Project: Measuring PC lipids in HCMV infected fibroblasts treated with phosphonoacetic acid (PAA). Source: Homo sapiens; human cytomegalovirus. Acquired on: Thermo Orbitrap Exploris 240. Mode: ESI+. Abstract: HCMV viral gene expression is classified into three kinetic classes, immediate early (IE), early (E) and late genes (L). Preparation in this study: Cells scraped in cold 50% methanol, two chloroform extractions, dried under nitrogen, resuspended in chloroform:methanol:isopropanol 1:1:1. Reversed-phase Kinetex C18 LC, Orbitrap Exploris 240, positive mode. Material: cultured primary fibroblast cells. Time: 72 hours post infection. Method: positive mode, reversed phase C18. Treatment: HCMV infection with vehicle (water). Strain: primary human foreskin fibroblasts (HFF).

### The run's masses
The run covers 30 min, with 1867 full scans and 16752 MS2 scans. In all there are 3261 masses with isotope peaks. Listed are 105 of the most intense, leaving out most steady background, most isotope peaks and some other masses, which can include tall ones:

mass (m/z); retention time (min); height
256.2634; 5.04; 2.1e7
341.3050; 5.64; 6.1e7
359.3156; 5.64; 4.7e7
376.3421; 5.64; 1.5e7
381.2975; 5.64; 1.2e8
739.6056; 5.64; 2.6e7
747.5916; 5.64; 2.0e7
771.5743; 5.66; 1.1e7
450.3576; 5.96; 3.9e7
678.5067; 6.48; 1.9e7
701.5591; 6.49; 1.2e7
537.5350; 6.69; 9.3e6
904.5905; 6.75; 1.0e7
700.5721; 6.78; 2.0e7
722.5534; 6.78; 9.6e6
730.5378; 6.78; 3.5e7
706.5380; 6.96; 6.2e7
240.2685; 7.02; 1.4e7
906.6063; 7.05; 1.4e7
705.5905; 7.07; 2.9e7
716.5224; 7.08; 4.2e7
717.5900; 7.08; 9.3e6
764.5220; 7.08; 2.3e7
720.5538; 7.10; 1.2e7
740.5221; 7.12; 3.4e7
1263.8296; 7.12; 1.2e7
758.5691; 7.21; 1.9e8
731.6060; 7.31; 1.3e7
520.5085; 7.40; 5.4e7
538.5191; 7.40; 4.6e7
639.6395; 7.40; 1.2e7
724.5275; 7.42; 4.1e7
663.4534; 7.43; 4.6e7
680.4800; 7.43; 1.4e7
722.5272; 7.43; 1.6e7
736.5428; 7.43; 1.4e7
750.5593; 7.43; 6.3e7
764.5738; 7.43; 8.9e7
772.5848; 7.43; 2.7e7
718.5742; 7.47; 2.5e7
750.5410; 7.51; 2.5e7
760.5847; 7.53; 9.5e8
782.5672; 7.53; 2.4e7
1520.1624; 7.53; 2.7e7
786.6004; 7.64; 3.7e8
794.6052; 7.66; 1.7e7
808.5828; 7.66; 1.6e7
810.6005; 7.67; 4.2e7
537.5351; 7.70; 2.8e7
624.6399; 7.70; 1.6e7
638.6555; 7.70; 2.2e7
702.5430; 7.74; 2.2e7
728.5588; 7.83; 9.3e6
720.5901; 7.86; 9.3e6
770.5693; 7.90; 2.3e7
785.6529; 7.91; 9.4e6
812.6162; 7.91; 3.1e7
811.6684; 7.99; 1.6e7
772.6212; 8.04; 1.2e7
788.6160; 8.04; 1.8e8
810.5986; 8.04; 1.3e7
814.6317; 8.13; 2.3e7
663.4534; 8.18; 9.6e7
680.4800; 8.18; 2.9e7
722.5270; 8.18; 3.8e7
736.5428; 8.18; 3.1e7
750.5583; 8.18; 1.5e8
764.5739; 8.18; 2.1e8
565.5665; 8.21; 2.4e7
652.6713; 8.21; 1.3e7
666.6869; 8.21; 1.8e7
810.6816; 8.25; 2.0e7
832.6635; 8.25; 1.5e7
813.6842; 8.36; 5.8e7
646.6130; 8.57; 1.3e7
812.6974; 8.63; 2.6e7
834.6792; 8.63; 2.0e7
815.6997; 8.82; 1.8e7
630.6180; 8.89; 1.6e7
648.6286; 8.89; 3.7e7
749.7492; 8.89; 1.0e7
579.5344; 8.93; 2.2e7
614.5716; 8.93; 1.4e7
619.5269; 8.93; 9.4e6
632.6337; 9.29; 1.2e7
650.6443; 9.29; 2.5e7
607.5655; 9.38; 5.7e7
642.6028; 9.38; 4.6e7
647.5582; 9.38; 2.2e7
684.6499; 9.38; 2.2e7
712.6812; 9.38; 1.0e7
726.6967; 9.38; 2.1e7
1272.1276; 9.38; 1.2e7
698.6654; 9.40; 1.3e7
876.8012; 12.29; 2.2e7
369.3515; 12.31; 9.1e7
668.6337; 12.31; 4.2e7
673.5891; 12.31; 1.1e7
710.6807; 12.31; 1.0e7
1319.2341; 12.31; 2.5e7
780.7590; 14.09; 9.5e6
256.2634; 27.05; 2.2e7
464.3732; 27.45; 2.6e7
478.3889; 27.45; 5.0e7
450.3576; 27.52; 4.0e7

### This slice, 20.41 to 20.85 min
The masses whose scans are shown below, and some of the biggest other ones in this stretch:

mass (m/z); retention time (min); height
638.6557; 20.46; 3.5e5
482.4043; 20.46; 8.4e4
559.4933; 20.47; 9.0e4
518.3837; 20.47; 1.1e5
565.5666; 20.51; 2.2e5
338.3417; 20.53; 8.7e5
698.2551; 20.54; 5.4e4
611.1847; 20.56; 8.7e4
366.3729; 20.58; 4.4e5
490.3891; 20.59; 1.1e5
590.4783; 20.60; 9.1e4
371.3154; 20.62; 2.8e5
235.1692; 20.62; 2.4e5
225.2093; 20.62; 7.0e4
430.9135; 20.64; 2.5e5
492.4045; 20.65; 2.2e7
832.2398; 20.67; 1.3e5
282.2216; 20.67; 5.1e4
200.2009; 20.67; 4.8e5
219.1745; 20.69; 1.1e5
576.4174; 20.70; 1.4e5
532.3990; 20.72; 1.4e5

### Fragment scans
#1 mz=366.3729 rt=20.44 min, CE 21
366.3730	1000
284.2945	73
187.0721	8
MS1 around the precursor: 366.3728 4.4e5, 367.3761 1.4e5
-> Ion formula probably C24H48NO+. This scan alone may not settle the call.
Assigned peaks:
- 284.2945 = C18H38NO+
- 366.3730 = C24H48NO+ precursor
Structure candidates for C24H47NO [M+H]+, most likely first:
- N-cyclohexyloctadecanamide, CCCCCCCCCCCCCCCCCC(=O)NC1CCCCC1 0.11
- something else 0.89

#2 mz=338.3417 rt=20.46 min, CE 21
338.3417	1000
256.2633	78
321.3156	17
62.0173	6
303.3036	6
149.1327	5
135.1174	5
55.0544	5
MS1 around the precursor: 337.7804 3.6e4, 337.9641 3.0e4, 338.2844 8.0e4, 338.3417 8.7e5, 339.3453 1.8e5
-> Likely formula C22H43NO ([M+H]+, ion C22H44NO+).
Assigned peaks:
- 55.0544 = C4H7+
- 135.1174 = C10H15+
- 149.1327 = C11H17+
- 256.2633 = C16H34NO+
- 303.3036 = C22H39+
- 321.3156 = C22H41O+
- 338.3417 = C22H44NO+ precursor
Structure candidates for C22H43NO [M+H]+, most likely first:
- N-cyclohexylhexadecanamide, CCCCCCCCCCCCCCCC(=O)NC1CCCCC1 0.11
- something else 0.89

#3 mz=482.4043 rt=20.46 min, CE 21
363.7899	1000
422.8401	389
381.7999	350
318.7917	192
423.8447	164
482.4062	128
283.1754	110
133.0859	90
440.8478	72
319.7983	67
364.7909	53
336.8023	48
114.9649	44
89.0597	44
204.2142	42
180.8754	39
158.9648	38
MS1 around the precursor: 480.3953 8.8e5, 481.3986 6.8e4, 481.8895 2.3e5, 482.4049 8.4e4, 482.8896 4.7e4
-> Ion formula probably C25H56NO7+. The call may need more than this one scan. Some main peaks are unassigned, so the spectrum may be mixed. The spectrum may be mixed.

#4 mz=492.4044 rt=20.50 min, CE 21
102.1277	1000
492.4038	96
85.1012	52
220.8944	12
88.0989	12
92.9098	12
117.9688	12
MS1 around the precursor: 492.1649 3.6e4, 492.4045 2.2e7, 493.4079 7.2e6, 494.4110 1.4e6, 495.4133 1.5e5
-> Ion formula probably C30H54NO4+. This scan alone may not settle the call.
Assigned peaks:
- 85.1012 = C6H13+
- 492.4038 = C30H54NO4+ precursor

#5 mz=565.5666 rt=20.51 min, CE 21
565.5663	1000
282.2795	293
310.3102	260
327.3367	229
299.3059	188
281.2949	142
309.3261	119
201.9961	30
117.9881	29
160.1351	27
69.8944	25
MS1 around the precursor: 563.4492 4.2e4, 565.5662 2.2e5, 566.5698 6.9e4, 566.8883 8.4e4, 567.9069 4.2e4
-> Likely N-[2-(hexadecanoylamino)ethyl]octadecanamide, CCCCCCCCCCCCCCCCCC(=O)NCCNC(=O)CCCCCCCCCCCCCCC or a close isomer (C36H72N2O2, [M+H]+).
Assigned peaks:
- 281.2949 = C18H37N2+
- 282.2795 = C18H36NO+
- 299.3059 = C18H39N2O+
- 309.3261 = C20H41N2+
- 310.3102 = C20H40NO+
- 327.3367 = C20H43N2O+
- 565.5663 = C36H73N2O2+ precursor

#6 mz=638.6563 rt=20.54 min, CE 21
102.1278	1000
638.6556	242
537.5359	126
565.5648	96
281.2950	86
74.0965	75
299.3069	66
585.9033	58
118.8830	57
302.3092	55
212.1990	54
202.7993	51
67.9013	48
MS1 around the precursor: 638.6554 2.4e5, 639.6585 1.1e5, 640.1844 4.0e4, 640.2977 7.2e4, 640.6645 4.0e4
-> Ranked ion formulas (unconfirmed): C40H84N3O2+ 0.16.

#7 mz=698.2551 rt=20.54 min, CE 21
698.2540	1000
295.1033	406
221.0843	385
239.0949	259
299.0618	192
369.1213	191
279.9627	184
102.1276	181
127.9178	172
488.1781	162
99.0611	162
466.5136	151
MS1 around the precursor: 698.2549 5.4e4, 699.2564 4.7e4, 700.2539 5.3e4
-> Likely siloxane background ion. This scan alone may not settle the call.

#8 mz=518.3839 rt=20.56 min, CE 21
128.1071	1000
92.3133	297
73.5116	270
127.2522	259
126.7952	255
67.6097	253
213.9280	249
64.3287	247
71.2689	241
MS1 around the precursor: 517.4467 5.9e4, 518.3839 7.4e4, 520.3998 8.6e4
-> Ion formula probably C31H52NO5+. This scan alone may not settle the call. Some main peaks are unassigned, so the spectrum may be mixed.

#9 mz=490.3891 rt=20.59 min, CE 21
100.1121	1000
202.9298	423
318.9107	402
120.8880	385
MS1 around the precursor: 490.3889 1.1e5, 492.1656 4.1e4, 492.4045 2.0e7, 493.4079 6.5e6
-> Ion formula probably C30H52NO4+.

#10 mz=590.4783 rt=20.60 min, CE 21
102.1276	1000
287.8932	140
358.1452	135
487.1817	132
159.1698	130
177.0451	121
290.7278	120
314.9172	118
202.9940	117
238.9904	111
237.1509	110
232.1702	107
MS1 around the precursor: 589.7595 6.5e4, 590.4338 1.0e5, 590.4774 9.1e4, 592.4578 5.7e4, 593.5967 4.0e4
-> Ranked ion formulas (unconfirmed): C36H64NO5+ 0.35. The spectrum may be mixed.

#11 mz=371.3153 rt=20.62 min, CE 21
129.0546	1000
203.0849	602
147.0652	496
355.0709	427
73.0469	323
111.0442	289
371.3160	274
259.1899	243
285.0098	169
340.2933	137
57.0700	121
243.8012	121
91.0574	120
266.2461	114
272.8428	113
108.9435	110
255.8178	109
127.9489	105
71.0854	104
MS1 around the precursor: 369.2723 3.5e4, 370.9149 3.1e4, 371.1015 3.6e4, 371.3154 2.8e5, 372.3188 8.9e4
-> Composition C22H43O4+; not identified further. This scan alone may not settle the call.

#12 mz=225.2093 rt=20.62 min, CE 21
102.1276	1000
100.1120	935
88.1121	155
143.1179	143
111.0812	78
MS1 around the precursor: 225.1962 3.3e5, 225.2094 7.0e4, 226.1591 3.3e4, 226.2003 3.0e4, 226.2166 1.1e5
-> No annotation. The spectrum may be mixed.

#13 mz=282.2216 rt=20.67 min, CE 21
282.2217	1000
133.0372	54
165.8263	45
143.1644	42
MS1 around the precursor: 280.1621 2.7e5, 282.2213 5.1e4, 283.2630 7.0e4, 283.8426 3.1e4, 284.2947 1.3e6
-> Ion formula probably C20H28N+.

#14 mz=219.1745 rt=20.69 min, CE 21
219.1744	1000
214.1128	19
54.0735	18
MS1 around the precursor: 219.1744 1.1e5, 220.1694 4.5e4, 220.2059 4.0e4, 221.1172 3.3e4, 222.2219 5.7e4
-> Ion formula probably C15H23O+. This scan alone may not settle the call.

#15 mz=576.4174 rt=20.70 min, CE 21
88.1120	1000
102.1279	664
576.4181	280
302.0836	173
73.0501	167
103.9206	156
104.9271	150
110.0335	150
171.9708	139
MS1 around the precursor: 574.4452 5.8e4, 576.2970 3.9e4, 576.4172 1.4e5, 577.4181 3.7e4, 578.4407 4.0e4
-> No annotation.

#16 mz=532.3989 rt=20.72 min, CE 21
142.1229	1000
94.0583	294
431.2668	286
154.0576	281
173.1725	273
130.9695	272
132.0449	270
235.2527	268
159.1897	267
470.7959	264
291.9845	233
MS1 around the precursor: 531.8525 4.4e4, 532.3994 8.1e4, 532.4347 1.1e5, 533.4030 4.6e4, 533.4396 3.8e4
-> Ion formula probably C32H54NO5+. This scan alone may not settle the call. Some main peaks are unassigned, so the spectrum may be mixed. The spectrum may be mixed.

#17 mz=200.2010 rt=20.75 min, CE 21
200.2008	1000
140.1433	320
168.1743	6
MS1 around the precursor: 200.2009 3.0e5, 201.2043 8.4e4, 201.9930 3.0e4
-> Likely formula C12H25NO ([M+H]+, ion C12H26NO+).
Assigned peaks:
- 140.1433 = C9H18N+
- 200.2008 = C12H26NO+ precursor

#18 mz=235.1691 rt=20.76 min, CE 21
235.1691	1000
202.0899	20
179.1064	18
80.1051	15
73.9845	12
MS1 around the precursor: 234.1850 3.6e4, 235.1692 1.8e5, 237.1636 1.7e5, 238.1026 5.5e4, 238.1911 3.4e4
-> Composition C15H23O2+; not identified further. This scan alone may not settle the call.

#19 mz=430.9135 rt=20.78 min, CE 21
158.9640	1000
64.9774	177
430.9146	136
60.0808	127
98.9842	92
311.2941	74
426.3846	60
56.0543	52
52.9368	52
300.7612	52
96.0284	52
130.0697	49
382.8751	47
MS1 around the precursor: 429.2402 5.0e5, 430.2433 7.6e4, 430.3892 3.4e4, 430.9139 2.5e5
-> Likely salt cluster ion. This scan alone may not settle the call.

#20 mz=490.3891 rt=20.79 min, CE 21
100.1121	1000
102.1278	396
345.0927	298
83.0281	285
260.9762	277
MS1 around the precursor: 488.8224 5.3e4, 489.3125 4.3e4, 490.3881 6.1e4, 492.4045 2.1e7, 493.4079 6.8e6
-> Composition C30H52NO4+; not identified further.
Assigned peaks:
- 100.1121 = C6H14N+
- 102.1278 = C6H16N+

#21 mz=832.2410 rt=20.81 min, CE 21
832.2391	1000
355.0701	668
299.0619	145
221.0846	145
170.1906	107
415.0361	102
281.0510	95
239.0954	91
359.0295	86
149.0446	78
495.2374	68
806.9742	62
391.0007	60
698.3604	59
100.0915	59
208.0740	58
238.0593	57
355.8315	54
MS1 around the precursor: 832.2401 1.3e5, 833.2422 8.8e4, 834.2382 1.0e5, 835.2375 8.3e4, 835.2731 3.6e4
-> Not annotated.

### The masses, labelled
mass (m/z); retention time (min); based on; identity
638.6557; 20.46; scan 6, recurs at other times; unassigned (perhaps background, or a peak's tail)
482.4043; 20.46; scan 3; tentatively C25H56NO7+ (the spectrum may be mixed)
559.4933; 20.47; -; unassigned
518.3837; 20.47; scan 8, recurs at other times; tentatively C31H52NO5+ (the spectrum may be mixed) (perhaps background, or a peak's tail)
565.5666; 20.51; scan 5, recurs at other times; likely N-[2-(hexadecanoylamino)ethyl]octadecanamide or an isomer, C36H72N2O2 [M+H]+, usually a lab contaminant (perhaps background, or a peak's tail)
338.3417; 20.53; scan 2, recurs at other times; probably C22H43NO [M+H]+ (perhaps background, or a peak's tail)
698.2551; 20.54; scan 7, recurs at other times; probably a siloxane background ion (perhaps background, or a peak's tail)
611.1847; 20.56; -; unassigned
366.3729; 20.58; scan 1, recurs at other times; tentatively C24H48NO+ (perhaps background, or a peak's tail)
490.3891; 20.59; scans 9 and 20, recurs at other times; tentatively C30H52NO4+ (perhaps background, or a peak's tail)
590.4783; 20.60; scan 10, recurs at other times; unassigned (perhaps background, or a peak's tail)
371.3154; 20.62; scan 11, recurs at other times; probably C22H43O4+ (perhaps background, or a peak's tail)
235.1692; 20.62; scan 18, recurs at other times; probably C15H23O2+ (perhaps background, or a peak's tail)
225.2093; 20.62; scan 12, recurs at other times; unassigned (perhaps background, or a peak's tail)
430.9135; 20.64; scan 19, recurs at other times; probably a salt cluster ion (perhaps background, or a peak's tail)
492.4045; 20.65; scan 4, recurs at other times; tentatively C30H54NO4+ (perhaps background, or a peak's tail)
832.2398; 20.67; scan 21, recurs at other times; unassigned (perhaps background, or a peak's tail)
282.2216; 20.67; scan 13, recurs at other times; tentatively C20H28N+ (perhaps background, or a peak's tail)
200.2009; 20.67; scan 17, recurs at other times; probably C12H25NO [M+H]+ (perhaps background, or a peak's tail)
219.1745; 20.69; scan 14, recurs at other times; tentatively C15H23O+ (perhaps background, or a peak's tail)
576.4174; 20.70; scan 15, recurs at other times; unassigned (perhaps background, or a peak's tail)
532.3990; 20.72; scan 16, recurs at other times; tentatively C32H54NO5+ (the spectrum may be mixed) (perhaps background, or a peak's tail)